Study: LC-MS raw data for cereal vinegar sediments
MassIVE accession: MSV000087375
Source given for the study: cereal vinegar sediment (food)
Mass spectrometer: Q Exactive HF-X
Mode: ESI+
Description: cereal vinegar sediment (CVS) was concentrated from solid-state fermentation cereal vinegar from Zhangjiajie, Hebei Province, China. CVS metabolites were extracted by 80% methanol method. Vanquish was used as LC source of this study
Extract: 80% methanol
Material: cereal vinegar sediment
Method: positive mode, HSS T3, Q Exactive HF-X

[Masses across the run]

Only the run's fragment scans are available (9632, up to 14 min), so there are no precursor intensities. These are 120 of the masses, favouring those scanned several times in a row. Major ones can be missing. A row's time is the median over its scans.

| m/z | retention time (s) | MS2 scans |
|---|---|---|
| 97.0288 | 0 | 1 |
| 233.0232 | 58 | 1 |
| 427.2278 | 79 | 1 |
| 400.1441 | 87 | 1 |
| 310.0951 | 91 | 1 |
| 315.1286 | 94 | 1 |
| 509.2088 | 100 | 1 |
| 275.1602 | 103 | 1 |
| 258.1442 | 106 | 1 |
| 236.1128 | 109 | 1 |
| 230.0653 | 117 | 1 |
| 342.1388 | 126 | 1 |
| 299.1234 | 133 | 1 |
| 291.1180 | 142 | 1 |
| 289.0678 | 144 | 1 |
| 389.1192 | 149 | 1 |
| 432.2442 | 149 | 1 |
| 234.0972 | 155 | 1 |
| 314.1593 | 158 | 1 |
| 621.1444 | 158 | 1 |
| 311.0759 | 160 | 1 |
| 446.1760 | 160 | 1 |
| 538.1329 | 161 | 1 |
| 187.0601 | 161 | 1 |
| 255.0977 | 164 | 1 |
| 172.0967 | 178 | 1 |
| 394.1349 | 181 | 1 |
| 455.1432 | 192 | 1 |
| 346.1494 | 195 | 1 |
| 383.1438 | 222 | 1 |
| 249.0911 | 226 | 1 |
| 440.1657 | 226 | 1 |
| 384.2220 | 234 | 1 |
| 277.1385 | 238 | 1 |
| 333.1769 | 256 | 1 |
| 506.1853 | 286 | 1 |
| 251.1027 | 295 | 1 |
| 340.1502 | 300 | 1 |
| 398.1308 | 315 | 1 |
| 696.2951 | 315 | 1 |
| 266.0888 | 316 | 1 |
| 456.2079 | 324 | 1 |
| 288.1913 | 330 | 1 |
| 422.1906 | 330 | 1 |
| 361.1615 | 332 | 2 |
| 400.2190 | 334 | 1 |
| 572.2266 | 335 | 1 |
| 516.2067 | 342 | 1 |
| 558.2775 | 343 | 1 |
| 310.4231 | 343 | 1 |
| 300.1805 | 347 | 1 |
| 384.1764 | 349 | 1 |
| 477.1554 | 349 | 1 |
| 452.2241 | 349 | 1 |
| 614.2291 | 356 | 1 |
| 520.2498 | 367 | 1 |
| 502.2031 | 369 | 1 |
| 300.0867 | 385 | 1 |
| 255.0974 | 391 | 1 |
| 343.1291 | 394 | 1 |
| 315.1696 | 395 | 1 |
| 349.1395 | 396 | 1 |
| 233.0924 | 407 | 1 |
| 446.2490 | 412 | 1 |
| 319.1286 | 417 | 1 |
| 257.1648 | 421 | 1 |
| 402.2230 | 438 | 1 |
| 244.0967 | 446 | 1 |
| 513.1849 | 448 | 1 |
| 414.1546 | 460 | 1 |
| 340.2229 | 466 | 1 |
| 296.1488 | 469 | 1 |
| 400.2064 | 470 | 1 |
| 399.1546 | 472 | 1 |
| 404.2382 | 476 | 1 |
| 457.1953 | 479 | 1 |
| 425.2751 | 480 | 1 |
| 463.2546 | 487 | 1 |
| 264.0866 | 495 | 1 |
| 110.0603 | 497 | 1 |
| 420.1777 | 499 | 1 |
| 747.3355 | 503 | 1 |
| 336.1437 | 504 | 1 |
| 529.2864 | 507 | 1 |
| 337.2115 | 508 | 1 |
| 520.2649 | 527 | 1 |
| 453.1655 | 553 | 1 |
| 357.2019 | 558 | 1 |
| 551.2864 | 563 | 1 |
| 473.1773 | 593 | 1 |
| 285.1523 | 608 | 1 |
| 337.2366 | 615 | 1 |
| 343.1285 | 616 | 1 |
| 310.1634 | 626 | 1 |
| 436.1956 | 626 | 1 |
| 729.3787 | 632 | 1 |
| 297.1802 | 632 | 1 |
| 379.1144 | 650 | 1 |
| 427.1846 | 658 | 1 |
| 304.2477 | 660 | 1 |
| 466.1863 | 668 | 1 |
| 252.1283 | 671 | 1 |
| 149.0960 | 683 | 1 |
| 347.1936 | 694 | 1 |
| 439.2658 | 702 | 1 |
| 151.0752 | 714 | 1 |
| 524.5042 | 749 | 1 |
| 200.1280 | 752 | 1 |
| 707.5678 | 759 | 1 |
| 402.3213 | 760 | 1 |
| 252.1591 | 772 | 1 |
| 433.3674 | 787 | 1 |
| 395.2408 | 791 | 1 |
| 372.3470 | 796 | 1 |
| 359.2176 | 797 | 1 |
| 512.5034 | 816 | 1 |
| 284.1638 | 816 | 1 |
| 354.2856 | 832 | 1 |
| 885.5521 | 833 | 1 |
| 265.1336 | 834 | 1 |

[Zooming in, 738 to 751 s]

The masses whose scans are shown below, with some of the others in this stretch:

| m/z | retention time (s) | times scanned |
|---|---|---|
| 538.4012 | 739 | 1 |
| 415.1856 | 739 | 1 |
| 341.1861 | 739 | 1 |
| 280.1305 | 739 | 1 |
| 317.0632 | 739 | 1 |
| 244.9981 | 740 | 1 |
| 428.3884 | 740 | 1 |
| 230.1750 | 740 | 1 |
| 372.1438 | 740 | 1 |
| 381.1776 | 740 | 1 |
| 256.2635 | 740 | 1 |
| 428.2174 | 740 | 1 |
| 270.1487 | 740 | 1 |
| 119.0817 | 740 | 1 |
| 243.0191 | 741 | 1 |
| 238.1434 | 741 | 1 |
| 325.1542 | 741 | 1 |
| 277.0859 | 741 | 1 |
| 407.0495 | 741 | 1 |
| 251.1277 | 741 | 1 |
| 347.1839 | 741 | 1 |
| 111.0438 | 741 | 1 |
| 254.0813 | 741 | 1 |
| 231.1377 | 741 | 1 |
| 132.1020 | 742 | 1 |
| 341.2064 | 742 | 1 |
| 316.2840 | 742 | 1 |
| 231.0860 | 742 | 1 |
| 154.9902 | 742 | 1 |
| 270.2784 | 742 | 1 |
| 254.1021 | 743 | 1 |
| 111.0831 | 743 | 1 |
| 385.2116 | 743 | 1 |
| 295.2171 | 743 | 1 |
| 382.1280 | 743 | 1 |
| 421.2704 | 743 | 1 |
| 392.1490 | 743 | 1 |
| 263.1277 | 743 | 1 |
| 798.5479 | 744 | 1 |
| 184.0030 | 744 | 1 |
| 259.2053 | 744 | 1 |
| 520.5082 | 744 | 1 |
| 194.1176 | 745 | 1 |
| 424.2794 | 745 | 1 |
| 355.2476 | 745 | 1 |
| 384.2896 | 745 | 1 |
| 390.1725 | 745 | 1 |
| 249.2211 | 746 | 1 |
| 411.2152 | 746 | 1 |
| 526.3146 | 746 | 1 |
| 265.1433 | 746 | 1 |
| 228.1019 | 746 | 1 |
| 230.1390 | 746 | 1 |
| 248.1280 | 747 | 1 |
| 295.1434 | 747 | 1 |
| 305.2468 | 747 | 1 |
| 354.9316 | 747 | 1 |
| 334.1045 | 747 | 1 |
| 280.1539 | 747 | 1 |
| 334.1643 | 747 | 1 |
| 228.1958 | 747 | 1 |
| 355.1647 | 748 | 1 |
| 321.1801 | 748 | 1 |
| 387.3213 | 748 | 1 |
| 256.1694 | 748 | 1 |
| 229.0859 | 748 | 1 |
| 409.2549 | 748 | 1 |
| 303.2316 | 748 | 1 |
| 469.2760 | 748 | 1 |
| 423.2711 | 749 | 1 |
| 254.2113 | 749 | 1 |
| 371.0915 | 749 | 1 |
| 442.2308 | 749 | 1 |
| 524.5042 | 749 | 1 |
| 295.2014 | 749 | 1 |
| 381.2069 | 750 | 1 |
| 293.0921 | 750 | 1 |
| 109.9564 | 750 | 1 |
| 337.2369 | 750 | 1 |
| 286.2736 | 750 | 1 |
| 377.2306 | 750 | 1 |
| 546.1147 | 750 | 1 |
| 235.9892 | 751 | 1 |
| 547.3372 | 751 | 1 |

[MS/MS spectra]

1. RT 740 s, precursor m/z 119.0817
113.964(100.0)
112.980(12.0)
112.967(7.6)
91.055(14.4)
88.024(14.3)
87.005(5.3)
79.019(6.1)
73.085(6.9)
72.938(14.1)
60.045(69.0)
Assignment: Tentative composition C4H11N2O2+. The call may need more than this one scan. Some main peaks are unassigned, so the spectrum may be mixed.

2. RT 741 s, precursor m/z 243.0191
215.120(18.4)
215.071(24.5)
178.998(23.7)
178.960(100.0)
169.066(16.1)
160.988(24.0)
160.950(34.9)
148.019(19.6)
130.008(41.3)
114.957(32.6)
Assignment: No formula scored well. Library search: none.

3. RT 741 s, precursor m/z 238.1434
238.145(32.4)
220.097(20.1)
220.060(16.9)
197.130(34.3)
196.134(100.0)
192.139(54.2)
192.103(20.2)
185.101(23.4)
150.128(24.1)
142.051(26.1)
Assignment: Ion C13H20NO3+, likely [M+H]+ of C13H19NO3; structure open.
Peak assignments: 142.051: C6H8NO3+ loss of C7H12 | 150.128: C10H16N+ loss of C3H4O3 | 192.103: C11H14NO2+ loss of C2H6O | 192.139: C12H18NO+ loss of CH2O2 | 196.134: C11H18NO2+ loss of C2H2O | 238.145: C13H20NO3+ (precursor)

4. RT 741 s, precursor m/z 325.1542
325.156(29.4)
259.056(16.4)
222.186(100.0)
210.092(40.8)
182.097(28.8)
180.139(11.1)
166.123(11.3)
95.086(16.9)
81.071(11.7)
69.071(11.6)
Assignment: Fragments with one fitting formula: 166.123 C10H16NO+, 95.086 C7H11+, 81.071 C6H9+, 69.071 C5H9+. No formula scored well. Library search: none.

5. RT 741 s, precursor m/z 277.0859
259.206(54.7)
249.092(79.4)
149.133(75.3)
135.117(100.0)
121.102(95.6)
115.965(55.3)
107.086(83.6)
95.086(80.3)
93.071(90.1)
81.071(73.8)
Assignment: Losses from the precursor: CO to 249.092. Fragments with one fitting formula: 135.117 C10H15+, 121.102 C9H13+, 107.086 C8H11+, 95.086 C7H11+, 93.071 C7H9+. No formula scored well. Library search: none.

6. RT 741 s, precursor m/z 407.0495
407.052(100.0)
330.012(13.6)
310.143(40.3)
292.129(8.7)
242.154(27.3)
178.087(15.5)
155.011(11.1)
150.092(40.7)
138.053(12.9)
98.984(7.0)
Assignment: Fragments with one fitting formula: 150.092 C9H12NO+. No formula scored well. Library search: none.

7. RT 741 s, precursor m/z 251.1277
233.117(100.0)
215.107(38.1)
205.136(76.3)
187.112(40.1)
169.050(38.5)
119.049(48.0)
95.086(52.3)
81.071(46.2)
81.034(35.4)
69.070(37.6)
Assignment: Losses from the precursor: 2 H2O to 215.107, CH2O2 + H2O to 187.112. Fragments with one fitting formula: 119.049 C8H7O+, 95.086 C7H11+, 81.071 C6H9+, 81.034 C5H5O+, 69.070 C5H9+. No formula scored well. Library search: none.

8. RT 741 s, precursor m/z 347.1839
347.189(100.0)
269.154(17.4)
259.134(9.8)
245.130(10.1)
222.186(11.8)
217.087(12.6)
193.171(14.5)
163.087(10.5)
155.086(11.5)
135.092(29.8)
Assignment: Fragments with one fitting formula: 155.086 C12H11+, 135.092 C8H11N2+. No formula scored well. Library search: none.

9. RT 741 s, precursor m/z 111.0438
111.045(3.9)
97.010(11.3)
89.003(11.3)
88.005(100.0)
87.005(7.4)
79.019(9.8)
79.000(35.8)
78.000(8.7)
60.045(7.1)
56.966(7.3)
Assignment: Tentative composition C6H7O2+. May be an in-source fragment. Some main peaks are unassigned, so the spectrum may be mixed.

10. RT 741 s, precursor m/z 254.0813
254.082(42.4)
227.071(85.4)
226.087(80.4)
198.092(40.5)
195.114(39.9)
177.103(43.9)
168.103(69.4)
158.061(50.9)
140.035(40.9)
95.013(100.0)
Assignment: Losses from the precursor: HCN to 227.071, CO to 226.087. Formula candidates: C15H12NO3+, score 0.55. If C15H12NO3+: assigned product ions: 227.071 C14H11O3+, 226.087 C14H12NO2+, 198.092 C13H12NO+, 158.061 C10H8NO+, 140.035 C6H6NO3+, 95.013 C5H3O2+. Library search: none.

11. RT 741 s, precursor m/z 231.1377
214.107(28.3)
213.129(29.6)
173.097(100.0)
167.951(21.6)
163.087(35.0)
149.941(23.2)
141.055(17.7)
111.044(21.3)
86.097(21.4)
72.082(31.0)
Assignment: Losses from the precursor: H2O to 213.129. Fragments with one fitting formula: 111.044 C6H7O2+, 86.097 C5H12N+. Often a marker: 86.097 (leucine or isoleucine immonium); isomers are possible. No formula scored well. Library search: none.

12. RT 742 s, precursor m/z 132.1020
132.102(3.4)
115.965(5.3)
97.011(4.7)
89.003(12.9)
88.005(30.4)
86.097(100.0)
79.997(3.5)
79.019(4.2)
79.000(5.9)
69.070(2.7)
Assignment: Ion C6H14NO2+, likely [M+H]+ of C6H13NO2; structure open. Likely class: Carboxylic acids and derivatives.
Peak assignments: 86.097: C5H12N+ loss of CH2O2 | 132.102: C6H14NO2+ (precursor)
Possible structures for C6H13NO2 [M+H]+ (probability): Leucine, CC(C)CC(N)C(=O)O, p=0.13 | Isoleucine, CCC(C)C(N)C(=O)O, p=0.06 | Norleucine, CCCCC(N)C(=O)O, p=0.04 | something else, p=0.77

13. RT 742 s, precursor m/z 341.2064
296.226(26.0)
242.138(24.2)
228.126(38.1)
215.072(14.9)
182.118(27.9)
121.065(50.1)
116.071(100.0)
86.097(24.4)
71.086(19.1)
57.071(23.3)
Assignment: Tentative composition C17H29N2O5+. Another ion of the same compound would help confirm this.
Peak assignments: 57.071: C4H9+ | 71.086: C5H11+ | 86.097: C5H12N+ | 116.071: C5H10NO2+ | 121.065: C8H9O+ | 182.118: C10H16NO2+ loss of C7H13NO3 | 228.126: C14H16N2O+•

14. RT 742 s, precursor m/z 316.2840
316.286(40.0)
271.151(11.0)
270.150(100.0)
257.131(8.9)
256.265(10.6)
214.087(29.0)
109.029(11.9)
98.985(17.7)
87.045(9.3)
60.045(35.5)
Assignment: Tentative composition C18H38NO3+. The call may need more than this one scan. Some main peaks are unassigned, so the spectrum may be mixed.

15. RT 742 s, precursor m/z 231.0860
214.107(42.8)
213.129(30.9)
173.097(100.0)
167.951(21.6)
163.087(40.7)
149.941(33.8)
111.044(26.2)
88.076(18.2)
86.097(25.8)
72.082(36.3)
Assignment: Fragments with one fitting formula: 111.044 C6H7O2+, 88.076 C4H10NO+. No formula scored well. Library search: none.

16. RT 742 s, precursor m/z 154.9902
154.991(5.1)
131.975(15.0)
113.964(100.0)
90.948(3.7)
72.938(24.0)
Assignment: Likely inorganic or metal-containing ion.

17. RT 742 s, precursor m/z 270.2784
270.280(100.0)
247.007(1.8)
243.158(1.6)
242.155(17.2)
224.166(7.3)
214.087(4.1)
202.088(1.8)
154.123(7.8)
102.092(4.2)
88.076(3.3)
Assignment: Fragments with one fitting formula: 102.092 C5H12NO+, 88.076 C4H10NO+. No formula scored well. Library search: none.

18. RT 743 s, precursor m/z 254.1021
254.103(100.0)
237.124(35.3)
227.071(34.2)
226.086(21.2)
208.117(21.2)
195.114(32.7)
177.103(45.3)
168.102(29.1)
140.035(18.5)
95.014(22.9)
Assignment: Tentative composition C12H16NO5+. Another ion of the same compound would help confirm this.

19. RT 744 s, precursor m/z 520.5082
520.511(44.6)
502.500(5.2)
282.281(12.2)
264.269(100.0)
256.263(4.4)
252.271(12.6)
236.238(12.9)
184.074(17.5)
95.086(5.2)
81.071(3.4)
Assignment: Composition C34H66NO2+; not identified further.
Peak assignments: 95.086: C7H11+ | 236.238: C16H30N+ | 252.271: C17H34N+ | 264.269: C18H34N+ | 282.281: C18H36NO+ | 502.500: C34H64NO+ loss of H2O | 520.511: C34H66NO2+ (precursor)

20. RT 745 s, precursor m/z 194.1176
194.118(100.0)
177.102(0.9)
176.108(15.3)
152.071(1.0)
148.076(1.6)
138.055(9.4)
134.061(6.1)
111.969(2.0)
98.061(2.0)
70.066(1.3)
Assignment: Ion C11H16NO2+, likely [M+H]+ of C11H15NO2; structure open.
Peak assignments: 70.066: C4H8N+ loss of C7H8O2 | 98.061: C5H8NO+ loss of C6H8O | 134.061: C8H8NO+ loss of C3H8O | 138.055: C7H8NO2+ loss of C4H8 | 148.076: C9H10NO+ loss of C2H6O | 152.071: C8H10NO2+ loss of C3H6 | 176.108: C11H14NO+ loss of H2O | 194.118: C11H16NO2+ (precursor)
Possible structures for C11H15NO2 [M+H]+ (probability): 4-(Butylamino)benzoic acid, CCCCNc1ccc(C(=O)O)cc1, p=0.47 | 3-amino-4-pentylcyclohexa-3,5-diene-1,2-dione, CCCCCC1=C(N)C(=O)C(=O)C=C1, p=0.04 | 2-pentylpyridine-3-carboxylic acid, CCCCCc1ncccc1C(=O)O, p=0.04 | something else, p=0.45

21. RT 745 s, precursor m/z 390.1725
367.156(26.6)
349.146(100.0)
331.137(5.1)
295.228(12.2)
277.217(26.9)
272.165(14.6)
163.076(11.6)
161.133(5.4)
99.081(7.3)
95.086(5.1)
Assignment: Fragments with one fitting formula: 161.133 C12H17+, 99.081 C6H11O+, 95.086 C7H11+. No formula scored well. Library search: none.

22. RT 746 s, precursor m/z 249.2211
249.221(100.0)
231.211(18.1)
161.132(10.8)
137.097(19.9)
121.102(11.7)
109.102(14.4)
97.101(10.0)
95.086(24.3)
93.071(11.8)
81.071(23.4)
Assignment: Composition C17H29O+; not identified further.
Peak assignments: 81.071: C6H9+ loss of C11H20O | 93.071: C7H9+ loss of C10H20O | 95.086: C7H11+ loss of C10H18O | 97.101: C7H13+ loss of C10H16O | 109.102: C8H13+ loss of C9H16O | 121.102: C9H13+ loss of C8H16O | 137.097: C9H13O+ loss of C8H16 | 161.132: C12H17+ loss of C5H12O | 231.211: C17H27+ loss of H2O | 249.221: C17H29O+ (precursor)

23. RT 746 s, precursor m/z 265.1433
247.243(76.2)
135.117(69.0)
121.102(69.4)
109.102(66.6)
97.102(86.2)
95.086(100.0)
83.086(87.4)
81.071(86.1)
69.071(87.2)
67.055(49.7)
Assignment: Composition C15H21O4+; not identified further.
Peak assignments: 67.055: C5H7+ loss of C10H14O4 | 69.071: C5H9+ loss of C10H12O4 | 81.071: C6H9+ loss of C9H12O4 | 83.086: C6H11+ loss of C9H10O4 | 95.086: C7H11+ loss of C8H10O4 | 97.102: C7H13+ loss of C8H8O4 | 109.102: C8H13+ loss of C7H8O4 | 121.102: C9H13+ loss of C6H8O4 | 135.117: C10H15+ loss of C5H6O4

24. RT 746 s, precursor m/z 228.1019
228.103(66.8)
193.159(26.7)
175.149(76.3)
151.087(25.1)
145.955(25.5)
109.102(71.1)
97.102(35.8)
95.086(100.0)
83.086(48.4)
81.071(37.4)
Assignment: Ion C14H14NO2+, likely [M+H]+ of C14H13NO2; structure open.

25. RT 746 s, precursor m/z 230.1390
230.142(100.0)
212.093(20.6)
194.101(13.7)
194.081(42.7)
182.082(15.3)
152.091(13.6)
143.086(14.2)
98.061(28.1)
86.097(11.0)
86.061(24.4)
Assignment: Fragments with one fitting formula: 98.061 C5H8NO+, 86.097 C5H12N+, 86.061 C4H8NO+. Often a marker: 86.097 (leucine or isoleucine immonium); isomers are possible. No formula scored well. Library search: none.

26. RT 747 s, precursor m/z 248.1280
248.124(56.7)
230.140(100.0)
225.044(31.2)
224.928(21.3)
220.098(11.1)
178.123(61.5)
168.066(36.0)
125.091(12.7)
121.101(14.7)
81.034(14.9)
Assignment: Losses from the precursor: C2H4 to 220.098. Fragments with one fitting formula: 168.066 C8H10NO3+, 121.101 C9H13+, 81.034 C5H5O+. No formula scored well. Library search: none.

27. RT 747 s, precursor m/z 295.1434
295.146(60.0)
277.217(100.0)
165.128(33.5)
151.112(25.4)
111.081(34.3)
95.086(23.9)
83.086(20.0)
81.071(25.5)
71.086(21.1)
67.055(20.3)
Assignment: Fragments with one fitting formula: 165.128 C11H17O+, 151.112 C10H15O+, 111.081 C7H11O+, 95.086 C7H11+, 83.086 C6H11+, 81.071 C6H9+, 71.086 C5H11+, 67.055 C5H7+. No formula scored well. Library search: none.

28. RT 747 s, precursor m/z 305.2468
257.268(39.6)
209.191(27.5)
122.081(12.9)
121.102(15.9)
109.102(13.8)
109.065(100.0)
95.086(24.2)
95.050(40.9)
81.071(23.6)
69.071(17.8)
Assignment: Composition C20H33O2+; not identified further.
Peak assignments: 69.071: C5H9+ | 81.071: C6H9+ | 95.050: C6H7O+ | 95.086: C7H11+ | 109.065: C7H9O+ loss of C13H24O | 109.102: C8H13+ loss of C12H20O2 | 121.102: C9H13+ loss of C11H20O2 | 209.191: C14H25O+ loss of C6H8O

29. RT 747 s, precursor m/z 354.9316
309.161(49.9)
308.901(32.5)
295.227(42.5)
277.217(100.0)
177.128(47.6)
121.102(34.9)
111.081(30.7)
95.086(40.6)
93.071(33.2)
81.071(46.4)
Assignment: Fragments with one fitting formula: 121.102 C9H13+, 111.081 C7H11O+, 95.086 C7H11+, 93.071 C7H9+, 81.071 C6H9+. No formula scored well. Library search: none.

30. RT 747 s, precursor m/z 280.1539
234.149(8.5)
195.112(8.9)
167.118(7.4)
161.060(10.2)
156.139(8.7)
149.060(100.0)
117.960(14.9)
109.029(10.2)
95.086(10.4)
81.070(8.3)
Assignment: Composition C15H22NO4+; not identified further.
Peak assignments: 81.070: C6H9+ loss of C9H13NO4 | 95.086: C7H11+ loss of C8H11NO4 | 109.029: C6H5O2+ loss of C9H17NO2 | 149.060: C9H9O2+ loss of C6H13NO2 | 156.139: C9H18NO+ loss of C6H4O3 | 161.060: C10H9O2+ loss of C5H13NO2

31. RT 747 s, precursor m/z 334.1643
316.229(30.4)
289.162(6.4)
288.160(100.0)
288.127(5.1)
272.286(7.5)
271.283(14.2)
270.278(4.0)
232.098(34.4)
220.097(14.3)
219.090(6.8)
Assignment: Ion C18H24NO5+, likely [M+H]+ of C18H23NO5; structure open.
Peak assignments: 220.097: C12H14NO3+ loss of C6H10O2 | 232.098: C13H14NO3+ loss of C5H10O2 | 288.160: C17H22NO3+ loss of CH2O2

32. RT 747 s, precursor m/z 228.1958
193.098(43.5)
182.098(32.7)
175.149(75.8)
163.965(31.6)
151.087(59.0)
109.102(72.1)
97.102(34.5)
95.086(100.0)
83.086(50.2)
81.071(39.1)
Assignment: The ion is best explained as C13H26NO2+.
Peak assignments: 81.071: C6H9+ loss of C7H17NO2 | 83.086: C6H11+ loss of C7H15NO2 | 95.086: C7H11+ loss of C6H15NO2 | 97.102: C7H13+ loss of C6H13NO2 | 109.102: C8H13+ loss of C5H13NO2 | 175.149: C13H19+ loss of 2 H2O + NH3

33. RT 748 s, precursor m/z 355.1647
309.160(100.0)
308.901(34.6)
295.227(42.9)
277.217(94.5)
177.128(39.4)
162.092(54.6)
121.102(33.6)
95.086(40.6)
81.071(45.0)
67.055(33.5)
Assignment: Tentative composition C20H23N2O4+.
Peak assignments: 67.055: C5H7+ | 81.071: C6H9+ | 95.086: C7H11+ | 121.102: C9H13+ | 162.092: C10H12NO+ loss of C10H11NO3 | 177.128: C12H17O+ loss of C8H6N2O3 | 309.160: C19H21N2O2+ loss of CH2O2

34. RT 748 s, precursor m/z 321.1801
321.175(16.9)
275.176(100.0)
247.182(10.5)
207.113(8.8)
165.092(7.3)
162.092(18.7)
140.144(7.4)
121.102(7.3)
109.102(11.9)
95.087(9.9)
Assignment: Composition C17H25N2O4+; not identified further.
Peak assignments: 95.087: C7H11+ | 109.102: C8H13+ | 121.102: C9H13+ | 140.144: C9H18N+ loss of C8H7NO4 | 162.092: C10H12NO+ loss of C7H13NO3 | 165.092: C10H13O2+ loss of C7H12N2O2 | 207.113: C11H15N2O2+ loss of C6H10O2 | 247.182: C15H23N2O+ loss of C2H2O3 | 275.176: C16H23N2O2+ loss of CH2O2

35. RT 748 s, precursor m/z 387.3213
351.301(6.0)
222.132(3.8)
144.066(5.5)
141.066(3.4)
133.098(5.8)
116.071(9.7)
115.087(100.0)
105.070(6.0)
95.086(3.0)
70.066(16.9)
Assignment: [M+H]+ of C21H42N2O4; a weak lead is 3-hydroxyhexadecanoyl ornithine, CCCCCCCCCCCCCC(O)CC(=O)NC(CCCN)C(=O)O or something close to it. Likely class: Carboxylic acids and derivatives.
Peak assignments: 70.066: C4H8N+ | 105.070: C8H9+ | 115.087: C5H11N2O+ | 116.071: C5H10NO2+ | 133.098: C5H13N2O2+ | 144.066: C6H10NO3+

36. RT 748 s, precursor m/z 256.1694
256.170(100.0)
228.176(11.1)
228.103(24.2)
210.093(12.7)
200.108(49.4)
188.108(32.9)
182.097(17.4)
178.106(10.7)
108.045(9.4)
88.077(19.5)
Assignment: Tentative composition C17H22NO+.
Peak assignments: 88.077: C4H10NO+ loss of C13H12 | 108.045: C6H6NO+ loss of C11H16 | 182.097: C13H12N+ loss of C4H10O | 188.108: C12H14NO+ loss of C5H8 | 200.108: C13H14NO+ loss of C4H8 | 228.176: C16H22N+ loss of CO | 256.170: C17H22NO+ (precursor)

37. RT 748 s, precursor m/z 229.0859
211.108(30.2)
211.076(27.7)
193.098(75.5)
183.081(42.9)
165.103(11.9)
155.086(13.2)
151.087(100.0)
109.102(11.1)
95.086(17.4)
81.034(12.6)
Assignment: Tentative composition C14H13O3+.

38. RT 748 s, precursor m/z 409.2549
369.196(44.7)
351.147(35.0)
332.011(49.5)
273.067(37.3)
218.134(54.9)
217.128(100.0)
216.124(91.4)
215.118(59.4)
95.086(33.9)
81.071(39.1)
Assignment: Fragments with one fitting formula: 95.086 C7H11+, 81.071 C6H9+. No formula scored well. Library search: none.

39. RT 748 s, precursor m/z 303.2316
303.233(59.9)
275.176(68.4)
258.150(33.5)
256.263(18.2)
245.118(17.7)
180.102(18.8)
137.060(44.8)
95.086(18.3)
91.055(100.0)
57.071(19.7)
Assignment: Tentative composition C20H31O2+.
Peak assignments: 57.071: C4H9+ | 91.055: C7H7+ | 95.086: C7H11+ | 137.060: C8H9O2+ loss of C12H22 | 303.233: C20H31O2+ (precursor)

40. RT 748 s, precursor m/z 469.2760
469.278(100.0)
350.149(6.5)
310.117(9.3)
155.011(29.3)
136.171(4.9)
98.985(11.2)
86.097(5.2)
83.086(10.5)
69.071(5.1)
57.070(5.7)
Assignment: Fragments with one fitting formula: 86.097 C5H12N+, 83.086 C6H11+, 57.070 C4H9+. Often a marker: 86.097 (leucine or isoleucine immonium); isomers are possible. No formula scored well. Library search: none.

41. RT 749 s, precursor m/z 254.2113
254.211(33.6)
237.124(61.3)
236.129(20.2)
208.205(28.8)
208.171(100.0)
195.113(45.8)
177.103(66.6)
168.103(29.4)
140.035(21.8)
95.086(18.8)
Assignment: Composition C15H28NO2+; not identified further.

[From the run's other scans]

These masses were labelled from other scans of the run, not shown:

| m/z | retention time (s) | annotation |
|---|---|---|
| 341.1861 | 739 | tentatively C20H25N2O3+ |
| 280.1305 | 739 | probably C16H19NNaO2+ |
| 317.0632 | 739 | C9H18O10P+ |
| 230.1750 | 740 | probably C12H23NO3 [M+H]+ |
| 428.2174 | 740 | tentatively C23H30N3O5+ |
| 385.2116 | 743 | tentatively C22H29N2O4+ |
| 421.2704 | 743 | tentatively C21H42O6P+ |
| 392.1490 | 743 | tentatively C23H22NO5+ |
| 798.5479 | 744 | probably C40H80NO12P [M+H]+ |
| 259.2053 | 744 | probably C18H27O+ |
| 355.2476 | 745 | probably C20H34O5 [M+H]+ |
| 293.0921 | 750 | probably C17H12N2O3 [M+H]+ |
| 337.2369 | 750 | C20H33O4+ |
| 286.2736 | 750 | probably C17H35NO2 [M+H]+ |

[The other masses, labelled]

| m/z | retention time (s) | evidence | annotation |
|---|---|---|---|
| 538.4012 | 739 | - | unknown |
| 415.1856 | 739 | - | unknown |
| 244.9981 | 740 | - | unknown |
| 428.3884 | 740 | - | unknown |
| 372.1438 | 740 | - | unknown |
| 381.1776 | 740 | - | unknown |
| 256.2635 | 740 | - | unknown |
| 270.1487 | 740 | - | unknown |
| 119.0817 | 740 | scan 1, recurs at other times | tentatively C4H11N2O2+ (the spectrum may be mixed) (perhaps background, or a peak's tail) |
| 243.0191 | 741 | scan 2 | unknown |
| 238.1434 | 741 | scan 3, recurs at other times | probably C13H19NO3 [M+H]+ (perhaps background, or a peak's tail) |
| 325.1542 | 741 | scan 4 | unknown |
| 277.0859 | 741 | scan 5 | unknown |
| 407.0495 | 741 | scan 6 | unknown |
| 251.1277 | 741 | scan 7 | unknown |
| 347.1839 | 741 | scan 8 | unknown |
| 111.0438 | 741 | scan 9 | tentatively C6H7O2+ (the spectrum may be mixed) |
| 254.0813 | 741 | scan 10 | unknown |
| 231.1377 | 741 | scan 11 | unknown |
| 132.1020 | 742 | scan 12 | probably C6H13NO2 [M+H]+ |
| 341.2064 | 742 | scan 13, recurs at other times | tentatively C17H29N2O5+ (perhaps background, or a peak's tail) |
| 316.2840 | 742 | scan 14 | tentatively C18H38NO3+ (the spectrum may be mixed) |
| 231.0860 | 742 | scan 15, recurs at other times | unknown (perhaps background, or a peak's tail) |
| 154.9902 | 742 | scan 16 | probably an inorganic or metal-containing ion |
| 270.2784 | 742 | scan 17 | unknown |
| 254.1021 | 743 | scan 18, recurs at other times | tentatively C12H16NO5+ (perhaps background, or a peak's tail) |
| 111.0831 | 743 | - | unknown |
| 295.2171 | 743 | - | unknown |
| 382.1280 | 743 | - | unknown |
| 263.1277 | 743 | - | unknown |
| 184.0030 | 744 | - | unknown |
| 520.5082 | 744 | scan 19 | C34H66NO2+ |
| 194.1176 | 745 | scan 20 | probably C11H15NO2 [M+H]+ |
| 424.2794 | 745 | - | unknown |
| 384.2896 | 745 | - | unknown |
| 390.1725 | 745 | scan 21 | unknown |
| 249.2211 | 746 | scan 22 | C17H29O+ |
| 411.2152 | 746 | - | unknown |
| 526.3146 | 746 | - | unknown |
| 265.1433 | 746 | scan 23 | C15H21O4+ |
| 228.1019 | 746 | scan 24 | probably C14H13NO2 [M+H]+ |
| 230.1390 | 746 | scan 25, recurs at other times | unknown (perhaps background, or a peak's tail) |
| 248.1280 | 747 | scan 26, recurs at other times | unknown (perhaps background, or a peak's tail) |
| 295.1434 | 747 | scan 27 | unknown |
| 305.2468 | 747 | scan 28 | C20H33O2+ |
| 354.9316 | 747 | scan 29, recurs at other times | unknown (perhaps background, or a peak's tail) |
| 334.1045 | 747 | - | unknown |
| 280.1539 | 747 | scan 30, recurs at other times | C15H22NO4+ (perhaps background, or a peak's tail) |
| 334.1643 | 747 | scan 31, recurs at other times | probably C18H23NO5 [M+H]+ (perhaps background, or a peak's tail) |
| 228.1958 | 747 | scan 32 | C13H26NO2+ |
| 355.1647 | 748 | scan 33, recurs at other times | tentatively C20H23N2O4+ (perhaps background, or a peak's tail) |
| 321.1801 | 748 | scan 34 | C17H25N2O4+ |
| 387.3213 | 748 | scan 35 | tentatively 3-hydroxyhexadecanoyl ornithine or an isomer, C21H42N2O4 [M+H]+ |
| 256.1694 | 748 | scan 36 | tentatively C17H22NO+ |
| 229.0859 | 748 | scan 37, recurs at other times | tentatively C14H13O3+ (perhaps background, or a peak's tail) |
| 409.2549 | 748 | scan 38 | unknown |
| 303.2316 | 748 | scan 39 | tentatively C20H31O2+ |
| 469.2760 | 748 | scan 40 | unknown |
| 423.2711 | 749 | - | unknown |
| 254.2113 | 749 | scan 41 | probably C15H28NO2+ |
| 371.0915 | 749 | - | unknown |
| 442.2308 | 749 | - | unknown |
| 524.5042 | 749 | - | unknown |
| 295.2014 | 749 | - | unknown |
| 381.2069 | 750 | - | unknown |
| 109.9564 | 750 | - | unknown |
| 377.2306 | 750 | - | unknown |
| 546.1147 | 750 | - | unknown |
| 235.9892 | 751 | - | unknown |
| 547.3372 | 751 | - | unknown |